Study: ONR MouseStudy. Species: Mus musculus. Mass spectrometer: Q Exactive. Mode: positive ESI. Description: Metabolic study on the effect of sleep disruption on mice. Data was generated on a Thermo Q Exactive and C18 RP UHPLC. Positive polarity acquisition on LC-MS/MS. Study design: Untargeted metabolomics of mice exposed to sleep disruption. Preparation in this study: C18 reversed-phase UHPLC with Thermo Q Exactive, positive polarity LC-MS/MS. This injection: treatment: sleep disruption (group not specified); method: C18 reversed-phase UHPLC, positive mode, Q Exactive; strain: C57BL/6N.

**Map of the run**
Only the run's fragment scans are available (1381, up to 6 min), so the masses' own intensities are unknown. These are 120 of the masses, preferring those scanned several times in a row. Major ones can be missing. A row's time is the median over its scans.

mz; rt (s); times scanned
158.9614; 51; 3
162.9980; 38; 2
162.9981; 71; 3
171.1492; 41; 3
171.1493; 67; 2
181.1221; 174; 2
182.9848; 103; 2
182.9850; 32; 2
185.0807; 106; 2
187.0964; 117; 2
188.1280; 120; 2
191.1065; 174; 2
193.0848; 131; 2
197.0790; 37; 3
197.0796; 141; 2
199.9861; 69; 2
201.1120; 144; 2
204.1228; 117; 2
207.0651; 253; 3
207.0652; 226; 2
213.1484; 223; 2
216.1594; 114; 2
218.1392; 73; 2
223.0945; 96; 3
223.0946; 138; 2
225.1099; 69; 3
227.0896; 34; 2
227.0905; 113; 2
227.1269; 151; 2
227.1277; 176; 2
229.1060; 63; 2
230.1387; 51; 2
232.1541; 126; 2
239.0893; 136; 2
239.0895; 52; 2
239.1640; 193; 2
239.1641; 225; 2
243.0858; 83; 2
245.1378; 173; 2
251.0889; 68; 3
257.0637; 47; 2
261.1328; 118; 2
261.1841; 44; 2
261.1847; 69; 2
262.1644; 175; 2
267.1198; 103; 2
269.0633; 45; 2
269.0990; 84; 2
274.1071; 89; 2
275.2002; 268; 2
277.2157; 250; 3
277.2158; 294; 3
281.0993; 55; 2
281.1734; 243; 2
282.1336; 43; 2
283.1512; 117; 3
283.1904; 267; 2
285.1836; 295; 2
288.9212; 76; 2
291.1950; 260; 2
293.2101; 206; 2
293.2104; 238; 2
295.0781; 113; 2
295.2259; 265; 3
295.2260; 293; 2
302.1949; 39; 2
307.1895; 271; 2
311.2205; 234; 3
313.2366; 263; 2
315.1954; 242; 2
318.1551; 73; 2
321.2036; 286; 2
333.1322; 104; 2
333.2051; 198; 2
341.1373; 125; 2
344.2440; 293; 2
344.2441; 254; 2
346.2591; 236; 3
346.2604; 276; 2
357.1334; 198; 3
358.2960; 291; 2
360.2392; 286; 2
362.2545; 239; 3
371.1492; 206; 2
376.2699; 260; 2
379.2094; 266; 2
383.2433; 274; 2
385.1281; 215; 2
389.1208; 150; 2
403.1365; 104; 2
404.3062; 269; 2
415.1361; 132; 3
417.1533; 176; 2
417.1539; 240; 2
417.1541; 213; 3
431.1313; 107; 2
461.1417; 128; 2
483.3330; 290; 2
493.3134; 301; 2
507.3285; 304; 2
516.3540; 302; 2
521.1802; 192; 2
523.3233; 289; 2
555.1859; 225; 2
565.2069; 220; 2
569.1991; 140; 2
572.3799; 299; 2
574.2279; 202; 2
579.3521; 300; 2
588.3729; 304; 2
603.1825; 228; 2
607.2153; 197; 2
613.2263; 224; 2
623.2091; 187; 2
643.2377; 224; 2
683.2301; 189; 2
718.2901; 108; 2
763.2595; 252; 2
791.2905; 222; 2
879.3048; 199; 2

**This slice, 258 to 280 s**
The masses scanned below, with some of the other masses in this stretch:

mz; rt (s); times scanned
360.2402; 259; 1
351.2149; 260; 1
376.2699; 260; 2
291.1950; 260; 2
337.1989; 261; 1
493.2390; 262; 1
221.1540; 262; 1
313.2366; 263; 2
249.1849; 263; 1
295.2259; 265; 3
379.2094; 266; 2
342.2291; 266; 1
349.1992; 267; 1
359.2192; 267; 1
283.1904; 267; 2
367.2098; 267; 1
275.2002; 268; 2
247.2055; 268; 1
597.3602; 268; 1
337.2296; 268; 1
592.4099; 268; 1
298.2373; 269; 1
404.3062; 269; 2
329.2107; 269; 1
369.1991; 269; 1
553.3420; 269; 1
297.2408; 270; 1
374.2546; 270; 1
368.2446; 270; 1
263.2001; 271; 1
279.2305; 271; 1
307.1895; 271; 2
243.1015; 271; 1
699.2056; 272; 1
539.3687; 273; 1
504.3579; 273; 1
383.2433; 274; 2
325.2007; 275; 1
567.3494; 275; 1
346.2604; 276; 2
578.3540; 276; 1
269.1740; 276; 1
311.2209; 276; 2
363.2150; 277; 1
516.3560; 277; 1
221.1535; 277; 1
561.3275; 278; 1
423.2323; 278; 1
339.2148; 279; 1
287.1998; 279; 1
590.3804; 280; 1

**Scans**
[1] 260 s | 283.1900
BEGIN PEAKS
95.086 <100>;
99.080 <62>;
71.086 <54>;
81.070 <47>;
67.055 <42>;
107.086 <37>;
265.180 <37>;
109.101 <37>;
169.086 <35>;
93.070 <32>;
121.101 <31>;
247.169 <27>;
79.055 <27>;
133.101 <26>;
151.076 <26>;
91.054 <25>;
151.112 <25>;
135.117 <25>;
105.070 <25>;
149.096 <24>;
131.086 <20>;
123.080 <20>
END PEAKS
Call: Ion formula C16H27O4+; adduct and structure open.
Annotated peaks: 67.055 C5H7+; 71.086 C5H11+; 79.055 C6H7+; 81.070 C6H9+; 91.054 C7H7+; 93.070 C7H9+; 95.086 C7H11+; 99.080 C6H11O+; 105.070 C8H9+; 107.086 C8H11+; 109.101 C8H13+; 121.101 C9H13+; 123.080 C8H11O+; 131.086 C10H11+; 133.101 C10H13+; 135.117 C10H15+; 149.096 C10H13O+; 151.076 C9H11O2+; 151.112 C10H15O+; 169.086 C9H13O3+; 247.169 C16H23O2+ loss of 2 H2O; 265.180 C16H25O3+ loss of H2O

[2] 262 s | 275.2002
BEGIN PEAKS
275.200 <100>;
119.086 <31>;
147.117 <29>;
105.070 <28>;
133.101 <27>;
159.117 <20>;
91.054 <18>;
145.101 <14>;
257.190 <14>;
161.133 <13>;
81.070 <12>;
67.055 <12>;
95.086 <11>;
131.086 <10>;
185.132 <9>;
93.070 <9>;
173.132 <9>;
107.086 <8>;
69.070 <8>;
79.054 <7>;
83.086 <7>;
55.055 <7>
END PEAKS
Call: Ion formula C18H27O2+; adduct and structure open. Class: Fatty Acyls.
Annotated peaks: 55.055 C4H7+; 67.055 C5H7+; 69.070 C5H9+; 79.054 C6H7+; 81.070 C6H9+; 83.086 C6H11+; 91.054 C7H7+; 93.070 C7H9+; 95.086 C7H11+; 105.070 C8H9+; 107.086 C8H11+; 119.086 C9H11+; 131.086 C10H11+; 133.101 C10H13+; 145.101 C11H13+; 147.117 C11H15+; 159.117 C12H15+; 161.133 C12H17+; 173.132 C13H17+; 185.132 C14H17+ loss of C4H10O2; 257.190 C18H25O+ loss of H2O; 275.200 C18H27O2+ (precursor)

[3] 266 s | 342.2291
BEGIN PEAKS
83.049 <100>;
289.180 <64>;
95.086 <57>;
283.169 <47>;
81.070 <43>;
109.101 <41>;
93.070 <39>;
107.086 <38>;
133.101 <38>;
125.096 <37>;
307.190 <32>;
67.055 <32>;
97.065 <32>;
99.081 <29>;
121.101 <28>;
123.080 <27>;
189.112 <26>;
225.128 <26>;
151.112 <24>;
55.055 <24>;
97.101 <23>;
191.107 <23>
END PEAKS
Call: Small ions: 133.101 C10H13+, 121.101 C9H13+, 109.101 C8H13+, 107.086 C8H11+, 97.101 C7H13+, 95.086 C7H11+, 93.070 C7H9+, 81.070 C6H9+, 67.055 C5H7+, 55.055 C4H7+. Formula candidates: C18H32NO5+, score 0.24.

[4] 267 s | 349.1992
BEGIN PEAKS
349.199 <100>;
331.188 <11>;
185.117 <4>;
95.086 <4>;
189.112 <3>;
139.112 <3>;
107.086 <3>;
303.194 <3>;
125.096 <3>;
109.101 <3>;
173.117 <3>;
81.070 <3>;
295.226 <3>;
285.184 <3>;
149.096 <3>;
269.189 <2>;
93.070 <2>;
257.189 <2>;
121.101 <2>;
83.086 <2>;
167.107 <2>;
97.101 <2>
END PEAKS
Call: Best ion formula, uncertain: C20H29O5+.
Annotated peaks: 81.070 C6H9+; 83.086 C6H11+; 93.070 C7H9+; 95.086 C7H11+; 97.101 C7H13+; 107.086 C8H11+; 109.101 C8H13+; 121.101 C9H13+; 125.096 C8H13O+; 139.112 C9H15O+; 149.096 C10H13O+; 167.107 C10H15O2+; 173.117 C9H17O3+; 185.117 C10H17O3+; 189.112 C9H17O4+; 257.189 C18H25O+ loss of C2H4O4; 269.189 C19H25O+ loss of CH4O4; 285.184 C19H25O2+ loss of CH2O2 + H2O; 303.194 C19H27O3+ loss of CH2O2; 331.188 C20H27O4+ loss of H2O; 349.199 C20H29O5+ (precursor)

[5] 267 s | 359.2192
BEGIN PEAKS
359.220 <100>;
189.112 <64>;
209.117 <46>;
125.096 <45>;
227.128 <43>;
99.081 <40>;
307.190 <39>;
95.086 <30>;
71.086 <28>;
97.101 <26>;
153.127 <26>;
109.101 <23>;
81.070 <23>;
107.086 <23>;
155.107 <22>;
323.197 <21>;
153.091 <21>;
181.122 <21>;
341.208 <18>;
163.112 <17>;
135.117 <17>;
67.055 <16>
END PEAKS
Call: Ion C20H32NaO4+, likely [M+Na]+ of C20H32O4; structure open.
Candidates for C20H32O4 [M+Na]+, with the chance of each: Prostaglandin A1, CCCCCC(O)C=CC1C=CC(=O)C1CCCCCCC(=O)O, p=0.17; not listed, p=0.83
Annotated peaks: 67.055 C5H7+; 71.086 C5H11+; 81.070 C6H9+; 95.086 C7H11+; 97.101 C7H13+; 99.081 C6H11O+; 107.086 C8H11+; 109.101 C8H13+; 125.096 C8H13O+; 135.117 C10H15+; 153.091 C9H13O2+; 153.127 C10H17O+; 155.107 C9H15O2+; 163.112 C11H15O+; 181.122 C11H17O2+; 189.112 C9H17O4+; 209.117 C12H17O3+; 227.128 C12H19O4+; 341.208 C20H30NaO3+ loss of H2O; 359.220 C20H32NaO4+ (precursor)

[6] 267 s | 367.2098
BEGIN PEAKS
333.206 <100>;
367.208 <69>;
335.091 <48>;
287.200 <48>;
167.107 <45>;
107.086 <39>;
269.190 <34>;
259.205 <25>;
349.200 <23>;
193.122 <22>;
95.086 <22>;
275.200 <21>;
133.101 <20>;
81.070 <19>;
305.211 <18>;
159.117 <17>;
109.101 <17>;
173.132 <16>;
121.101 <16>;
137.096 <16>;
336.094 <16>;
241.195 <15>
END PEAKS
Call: Best ion formula, uncertain: C20H31O6+.
Annotated peaks: 81.070 C6H9+; 95.086 C7H11+; 107.086 C8H11+; 109.101 C8H13+; 121.101 C9H13+; 133.101 C10H13+; 137.096 C9H13O+; 159.117 C12H15+; 167.107 C10H15O2+; 173.132 C13H17+; 193.122 C12H17O2+; 241.195 C18H25+; 259.205 C18H27O+; 269.190 C19H25O+; 275.200 C18H27O2+ loss of C2H4O4; 287.200 C19H27O2+ loss of CH4O4; 305.211 C19H29O3+ loss of CH2O3; 349.200 C20H29O5+ loss of H2O; 367.208 C20H31O6+ (precursor)

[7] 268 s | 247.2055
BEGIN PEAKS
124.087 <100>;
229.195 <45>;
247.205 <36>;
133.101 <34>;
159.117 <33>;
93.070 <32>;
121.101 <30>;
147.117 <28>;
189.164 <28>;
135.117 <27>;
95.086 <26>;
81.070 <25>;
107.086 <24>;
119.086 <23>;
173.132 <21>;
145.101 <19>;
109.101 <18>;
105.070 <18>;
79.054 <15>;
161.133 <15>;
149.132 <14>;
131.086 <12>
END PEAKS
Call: Ion formula C17H27O+; adduct and structure open.
Annotated peaks: 79.054 C6H7+; 81.070 C6H9+; 93.070 C7H9+; 95.086 C7H11+; 105.070 C8H9+; 107.086 C8H11+; 109.101 C8H13+; 119.086 C9H11+; 121.101 C9H13+; 131.086 C10H11+; 133.101 C10H13+; 135.117 C10H15+; 145.101 C11H13+; 147.117 C11H15+; 149.132 C11H17+ loss of C6H10O; 159.117 C12H15+ loss of C5H12O; 161.133 C12H17+ loss of C5H10O; 173.132 C13H17+ loss of C4H10O; 189.164 C14H21+ loss of C3H6O; 229.195 C17H25+ loss of H2O; 247.205 C17H27O+ (precursor)

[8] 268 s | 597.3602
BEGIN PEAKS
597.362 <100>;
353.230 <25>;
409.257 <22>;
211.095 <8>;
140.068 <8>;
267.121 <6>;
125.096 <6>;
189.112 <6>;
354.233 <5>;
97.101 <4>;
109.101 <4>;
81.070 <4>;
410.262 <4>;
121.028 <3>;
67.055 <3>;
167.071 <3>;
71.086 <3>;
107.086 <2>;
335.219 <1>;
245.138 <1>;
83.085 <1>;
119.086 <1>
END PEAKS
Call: Ion C30H54NaO10+, likely [M+Na]+ of C30H54O10; structure open.
Annotated peaks: 67.055 C5H7+; 71.086 C5H11+; 81.070 C6H9+; 83.085 C6H11+; 97.101 C7H13+; 107.086 C8H11+; 109.101 C8H13+; 119.086 C9H11+; 121.028 C7H5O2+; 125.096 C8H13O+; 167.071 C9H11O3+; 189.112 C9H17O4+; 211.095 C9H16NaO4+; 245.138 C12H21O5+; 335.219 C18H32NaO4+; 597.362 C30H54NaO10+ (precursor)

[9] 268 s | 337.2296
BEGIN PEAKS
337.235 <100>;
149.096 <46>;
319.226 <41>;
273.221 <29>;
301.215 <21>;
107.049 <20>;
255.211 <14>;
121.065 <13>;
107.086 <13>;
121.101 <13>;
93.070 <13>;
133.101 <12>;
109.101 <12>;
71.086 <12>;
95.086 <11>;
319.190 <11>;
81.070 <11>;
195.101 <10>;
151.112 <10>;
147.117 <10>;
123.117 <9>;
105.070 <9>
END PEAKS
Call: Small ions: 147.117 C11H15+, 133.101 C10H13+, 123.117 C9H15+, 121.101 C9H13+, 109.101 C8H13+, 107.086 C8H11+, 105.070 C8H9+, 95.086 C7H11+, 93.070 C7H9+, 81.070 C6H9+, 71.086 C5H11+.

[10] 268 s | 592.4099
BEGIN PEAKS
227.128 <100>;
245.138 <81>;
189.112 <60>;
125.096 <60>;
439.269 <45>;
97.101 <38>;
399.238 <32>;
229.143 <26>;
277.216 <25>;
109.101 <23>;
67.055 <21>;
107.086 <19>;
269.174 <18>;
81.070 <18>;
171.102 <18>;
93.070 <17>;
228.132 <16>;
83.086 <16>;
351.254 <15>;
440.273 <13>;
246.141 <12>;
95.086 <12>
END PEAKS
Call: Small ions: 109.101 C8H13+, 107.086 C8H11+, 97.101 C7H13+, 95.086 C7H11+, 93.070 C7H9+, 83.086 C6H11+, 81.070 C6H9+, 67.055 C5H7+.

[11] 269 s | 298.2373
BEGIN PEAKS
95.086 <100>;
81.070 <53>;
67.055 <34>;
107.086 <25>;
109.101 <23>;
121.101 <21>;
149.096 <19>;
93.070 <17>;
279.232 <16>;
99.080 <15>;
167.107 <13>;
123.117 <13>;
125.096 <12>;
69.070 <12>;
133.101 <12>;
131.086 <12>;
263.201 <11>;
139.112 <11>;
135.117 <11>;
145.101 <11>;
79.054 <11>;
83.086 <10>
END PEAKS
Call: Best ion formula, uncertain: C17H32NO3+. This ion alone may not settle the call.
Annotated peaks: 67.055 C5H7+; 69.070 C5H9+; 79.054 C6H7+; 81.070 C6H9+; 83.086 C6H11+; 93.070 C7H9+; 95.086 C7H11+; 99.080 C6H11O+; 107.086 C8H11+; 109.101 C8H13+; 121.101 C9H13+; 123.117 C9H15+; 125.096 C8H13O+; 131.086 C10H11+; 133.101 C10H13+; 135.117 C10H15+; 139.112 C9H15O+; 145.101 C11H13+; 149.096 C10H13O+; 167.107 C10H15O2+; 263.201 C17H27O2+ loss of H2O + NH3

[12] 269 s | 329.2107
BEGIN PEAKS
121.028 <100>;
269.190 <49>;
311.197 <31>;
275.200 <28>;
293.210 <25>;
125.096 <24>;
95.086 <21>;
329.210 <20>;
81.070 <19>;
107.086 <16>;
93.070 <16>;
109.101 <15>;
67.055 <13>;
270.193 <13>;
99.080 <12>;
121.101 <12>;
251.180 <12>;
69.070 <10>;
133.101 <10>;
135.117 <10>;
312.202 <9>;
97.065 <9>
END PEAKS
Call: Ion formula C21H29O3+; adduct and structure open.
Annotated peaks: 67.055 C5H7+; 69.070 C5H9+; 81.070 C6H9+; 93.070 C7H9+; 95.086 C7H11+; 97.065 C6H9O+; 99.080 C6H11O+; 107.086 C8H11+; 109.101 C8H13+; 121.028 C7H5O2+; 121.101 C9H13+; 125.096 C8H13O+; 133.101 C10H13+; 135.117 C10H15+; 251.180 C19H23+ loss of C2H6O3; 269.190 C19H25O+ loss of C2H4O2; 275.200 C18H27O2+ loss of C3H2O; 329.210 C21H29O3+ (precursor)

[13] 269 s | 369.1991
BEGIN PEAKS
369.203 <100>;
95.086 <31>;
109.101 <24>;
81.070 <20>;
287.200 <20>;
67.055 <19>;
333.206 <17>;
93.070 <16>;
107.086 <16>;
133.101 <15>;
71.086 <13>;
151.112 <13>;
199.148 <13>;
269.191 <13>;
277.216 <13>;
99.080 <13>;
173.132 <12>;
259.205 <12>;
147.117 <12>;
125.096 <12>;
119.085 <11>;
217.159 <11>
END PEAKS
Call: Small ions: 173.132 C13H17+, 147.117 C11H15+, 133.101 C10H13+, 119.085 C9H11+, 109.101 C8H13+, 107.086 C8H11+, 95.086 C7H11+, 93.070 C7H9+, 81.070 C6H9+, 71.086 C5H11+, 67.055 C5H7+.

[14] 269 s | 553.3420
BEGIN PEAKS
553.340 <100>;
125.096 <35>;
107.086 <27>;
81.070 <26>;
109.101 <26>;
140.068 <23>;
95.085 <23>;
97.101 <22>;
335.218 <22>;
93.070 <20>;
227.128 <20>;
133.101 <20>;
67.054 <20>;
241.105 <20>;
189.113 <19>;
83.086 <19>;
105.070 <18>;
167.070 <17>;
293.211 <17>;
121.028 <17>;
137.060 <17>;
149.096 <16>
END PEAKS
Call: Small ions: 133.101 C10H13+, 109.101 C8H13+, 107.086 C8H11+, 105.070 C8H9+, 97.101 C7H13+, 95.085 C7H11+, 93.070 C7H9+, 83.086 C6H11+, 81.070 C6H9+, 67.054 C5H7+.

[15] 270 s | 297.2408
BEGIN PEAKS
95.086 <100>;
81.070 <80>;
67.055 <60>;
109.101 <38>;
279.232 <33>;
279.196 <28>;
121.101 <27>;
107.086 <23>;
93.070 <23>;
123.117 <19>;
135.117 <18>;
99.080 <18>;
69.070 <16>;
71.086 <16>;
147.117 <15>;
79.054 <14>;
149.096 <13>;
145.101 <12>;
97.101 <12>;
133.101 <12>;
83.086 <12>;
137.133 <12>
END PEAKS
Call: A weak lead: FA 18:1;O2, C18H34O4, [M+H-H2O]+.
Annotated peaks: 67.055 C5H7+; 69.070 C5H9+; 71.086 C5H11+; 79.054 C6H7+; 81.070 C6H9+; 83.086 C6H11+; 93.070 C7H9+; 95.086 C7H11+; 97.101 C7H13+; 99.080 C6H11O+; 107.086 C8H11+; 109.101 C8H13+; 121.101 C9H13+; 123.117 C9H15+; 133.101 C10H13+; 135.117 C10H15+; 137.133 C10H17+; 145.101 C11H13+; 147.117 C11H15+; 149.096 C10H13O+; 279.232 C18H31O2+ loss of H2O

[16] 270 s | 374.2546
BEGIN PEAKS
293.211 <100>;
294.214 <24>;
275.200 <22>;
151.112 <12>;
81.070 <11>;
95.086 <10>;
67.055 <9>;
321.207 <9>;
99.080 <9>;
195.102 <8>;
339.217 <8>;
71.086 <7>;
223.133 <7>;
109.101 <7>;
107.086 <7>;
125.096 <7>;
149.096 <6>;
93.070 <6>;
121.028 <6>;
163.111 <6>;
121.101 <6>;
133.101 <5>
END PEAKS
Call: Ion C19H36NO6+, likely [M+NH4]+ of C19H32O6; structure open.
Annotated peaks: 67.055 C5H7+; 71.086 C5H11+; 81.070 C6H9+; 93.070 C7H9+; 95.086 C7H11+; 99.080 C6H11O+; 107.086 C8H11+; 109.101 C8H13+; 121.028 C7H5O2+; 121.101 C9H13+; 125.096 C8H13O+; 133.101 C10H13+; 149.096 C10H13O+; 151.112 C10H15O+; 163.111 C11H15O+; 195.102 C11H15O3+; 275.200 C18H27O2+; 293.211 C18H29O3+; 321.207 C19H29O4+ loss of 2 H2O + NH3; 339.217 C19H31O5+ loss of H2O + NH3

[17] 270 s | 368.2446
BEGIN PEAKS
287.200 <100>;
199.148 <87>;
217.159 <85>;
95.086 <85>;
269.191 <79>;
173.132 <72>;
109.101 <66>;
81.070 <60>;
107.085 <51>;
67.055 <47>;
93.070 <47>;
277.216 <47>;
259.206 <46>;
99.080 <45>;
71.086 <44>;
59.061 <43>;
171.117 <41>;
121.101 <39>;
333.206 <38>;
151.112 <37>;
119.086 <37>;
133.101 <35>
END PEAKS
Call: Ion C20H34NO5+, likely [M+NH4]+ of C20H30O5; structure open.
Annotated peaks: 67.055 C5H7+; 71.086 C5H11+; 81.070 C6H9+; 93.070 C7H9+; 95.086 C7H11+; 99.080 C6H11O+; 107.085 C8H11+; 109.101 C8H13+; 119.086 C9H11+; 121.101 C9H13+; 133.101 C10H13+; 151.112 C10H15O+; 171.117 C13H15+; 173.132 C13H17+; 199.148 C15H19+; 217.159 C15H21O+; 259.206 C18H27O+; 269.191 C19H25O+; 277.216 C18H29O2+ loss of C2H5NO3; 287.200 C19H27O2+; 333.206 C20H29O4+ loss of H2O + NH3

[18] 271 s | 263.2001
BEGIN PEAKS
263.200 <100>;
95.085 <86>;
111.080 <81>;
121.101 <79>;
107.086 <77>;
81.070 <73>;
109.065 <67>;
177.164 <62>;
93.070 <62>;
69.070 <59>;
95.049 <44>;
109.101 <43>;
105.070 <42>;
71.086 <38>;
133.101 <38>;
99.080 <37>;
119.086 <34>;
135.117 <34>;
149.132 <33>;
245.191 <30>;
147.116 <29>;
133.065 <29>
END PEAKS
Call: Ion formula C17H27O2+; adduct and structure open.
Annotated peaks: 69.070 C5H9+; 71.086 C5H11+; 81.070 C6H9+; 93.070 C7H9+; 95.049 C6H7O+; 95.085 C7H11+; 99.080 C6H11O+; 105.070 C8H9+; 107.086 C8H11+; 109.065 C7H9O+; 109.101 C8H13+; 111.080 C7H11O+; 119.086 C9H11+; 121.101 C9H13+; 133.065 C9H9O+; 133.101 C10H13+; 135.117 C10H15+; 147.116 C11H15+; 149.132 C11H17+; 177.164 C13H21+ loss of C4H6O2; 245.191 C17H25O+ loss of H2O; 263.200 C17H27O2+ (precursor)

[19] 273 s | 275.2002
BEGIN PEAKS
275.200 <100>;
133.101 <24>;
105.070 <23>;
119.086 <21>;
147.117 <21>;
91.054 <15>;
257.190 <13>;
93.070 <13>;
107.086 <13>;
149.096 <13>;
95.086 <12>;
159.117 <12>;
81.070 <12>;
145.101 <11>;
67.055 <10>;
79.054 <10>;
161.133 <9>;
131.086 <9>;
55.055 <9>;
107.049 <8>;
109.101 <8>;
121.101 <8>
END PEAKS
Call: Ion formula C18H27O2+; adduct and structure open. Class: Fatty Acyls.
Annotated peaks: 55.055 C4H7+; 67.055 C5H7+; 79.054 C6H7+; 81.070 C6H9+; 91.054 C7H7+; 93.070 C7H9+; 95.086 C7H11+; 105.070 C8H9+; 107.049 C7H7O+; 107.086 C8H11+; 109.101 C8H13+; 119.086 C9H11+; 121.101 C9H13+; 131.086 C10H11+; 133.101 C10H13+; 145.101 C11H13+; 147.117 C11H15+; 149.096 C10H13O+; 159.117 C12H15+; 161.133 C12H17+; 257.190 C18H25O+ loss of H2O; 275.200 C18H27O2+ (precursor)

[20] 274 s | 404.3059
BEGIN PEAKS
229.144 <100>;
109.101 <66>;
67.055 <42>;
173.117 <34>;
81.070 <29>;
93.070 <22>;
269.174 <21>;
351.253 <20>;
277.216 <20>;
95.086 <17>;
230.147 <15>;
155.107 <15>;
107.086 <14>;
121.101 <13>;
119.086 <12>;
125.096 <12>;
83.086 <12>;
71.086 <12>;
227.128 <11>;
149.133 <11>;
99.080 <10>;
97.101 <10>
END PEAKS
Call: Small ions: 149.133 C11H17+, 121.101 C9H13+, 119.086 C9H11+, 109.101 C8H13+, 107.086 C8H11+, 97.101 C7H13+, 95.086 C7H11+, 93.070 C7H9+, 83.086 C6H11+, 81.070 C6H9+, 71.086 C5H11+, 67.055 C5H7+.

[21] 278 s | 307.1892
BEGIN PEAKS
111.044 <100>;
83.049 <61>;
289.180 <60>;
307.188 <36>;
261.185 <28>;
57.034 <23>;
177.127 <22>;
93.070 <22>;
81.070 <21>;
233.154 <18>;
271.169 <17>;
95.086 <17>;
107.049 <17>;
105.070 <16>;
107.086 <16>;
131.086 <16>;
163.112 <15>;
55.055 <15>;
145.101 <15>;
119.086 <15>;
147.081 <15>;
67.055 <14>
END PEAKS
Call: Ion formula C18H27O4+; adduct and structure open.
Annotated peaks: 55.055 C4H7+; 57.034 C3H5O+; 67.055 C5H7+; 81.070 C6H9+; 83.049 C5H7O+; 93.070 C7H9+; 95.086 C7H11+; 105.070 C8H9+; 107.049 C7H7O+; 107.086 C8H11+; 111.044 C6H7O2+; 119.086 C9H11+; 131.086 C10H11+; 145.101 C11H13+; 147.081 C10H11O+; 163.112 C11H15O+; 177.127 C12H17O+; 233.154 C15H21O2+ loss of C3H6O2; 261.185 C17H25O2+ loss of CH2O2; 271.169 C18H23O2+ loss of 2 H2O; 289.180 C18H25O3+ loss of H2O; 307.188 C18H27O4+ (precursor)

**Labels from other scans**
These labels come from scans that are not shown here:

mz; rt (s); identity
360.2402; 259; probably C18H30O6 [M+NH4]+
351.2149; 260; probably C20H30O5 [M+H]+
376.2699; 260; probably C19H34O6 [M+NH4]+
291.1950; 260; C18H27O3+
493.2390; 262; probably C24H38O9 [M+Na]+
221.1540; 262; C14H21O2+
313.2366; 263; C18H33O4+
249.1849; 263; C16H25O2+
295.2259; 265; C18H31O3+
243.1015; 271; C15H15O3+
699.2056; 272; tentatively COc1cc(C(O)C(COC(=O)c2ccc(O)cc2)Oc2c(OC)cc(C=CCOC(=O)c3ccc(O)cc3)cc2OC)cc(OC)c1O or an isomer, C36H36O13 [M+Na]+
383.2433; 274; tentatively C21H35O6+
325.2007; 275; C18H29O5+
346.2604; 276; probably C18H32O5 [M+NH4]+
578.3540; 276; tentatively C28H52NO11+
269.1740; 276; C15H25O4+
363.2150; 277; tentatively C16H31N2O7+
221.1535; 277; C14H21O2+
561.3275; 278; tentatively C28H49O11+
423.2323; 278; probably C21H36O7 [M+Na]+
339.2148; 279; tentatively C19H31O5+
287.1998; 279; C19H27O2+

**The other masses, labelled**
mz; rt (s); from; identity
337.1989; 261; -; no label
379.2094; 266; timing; probably [M+Na]+ of the molecule that gives 374.2546 (C19H32O6)
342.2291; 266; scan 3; no label
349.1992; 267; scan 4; tentatively C20H29O5+
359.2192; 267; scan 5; probably C20H32O4 [M+Na]+
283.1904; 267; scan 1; C16H27O4+
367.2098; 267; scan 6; tentatively C20H31O6+
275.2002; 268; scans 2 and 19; C18H27O2+
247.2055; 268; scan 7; C17H27O+
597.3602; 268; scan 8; probably C30H54O10 [M+Na]+
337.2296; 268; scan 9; no label
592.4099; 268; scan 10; no label
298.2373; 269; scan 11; tentatively C17H32NO3+
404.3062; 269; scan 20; no label
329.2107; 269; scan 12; C21H29O3+
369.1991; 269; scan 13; no label
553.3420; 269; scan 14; no label
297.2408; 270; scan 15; tentatively FA 18:1;O2, C18H34O4 [M+H-H2O]+
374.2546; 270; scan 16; probably C19H32O6 [M+NH4]+
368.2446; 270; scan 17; probably C20H30O5 [M+NH4]+
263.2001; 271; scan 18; C17H27O2+
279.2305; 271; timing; probably [M+H-2H2O]+ of the molecule that gives 297.2408 (tentatively FA 18:1;O2)
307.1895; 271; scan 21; C18H27O4+
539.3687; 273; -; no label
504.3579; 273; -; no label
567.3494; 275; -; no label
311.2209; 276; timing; probably [M+H-H2O]+ of the molecule that gives 346.2604 (C18H32O5)
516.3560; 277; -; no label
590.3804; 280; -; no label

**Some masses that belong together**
- At 270 s, 2 masses probably come from one molecule, tentatively FA 18:1;O2 (C18H34O4): 297.2408 [M+H-H2O]+ and 279.2305 [M+H-2H2O]+.
- At 270 s, 2 masses probably come from one molecule, C19H32O6: 374.2546 [M+NH4]+ and 379.2094 [M+Na]+.
- At 276 s, 2 masses probably come from one molecule, C18H32O5: 346.2604 [M+NH4]+ and 311.2209 [M+H-H2O]+.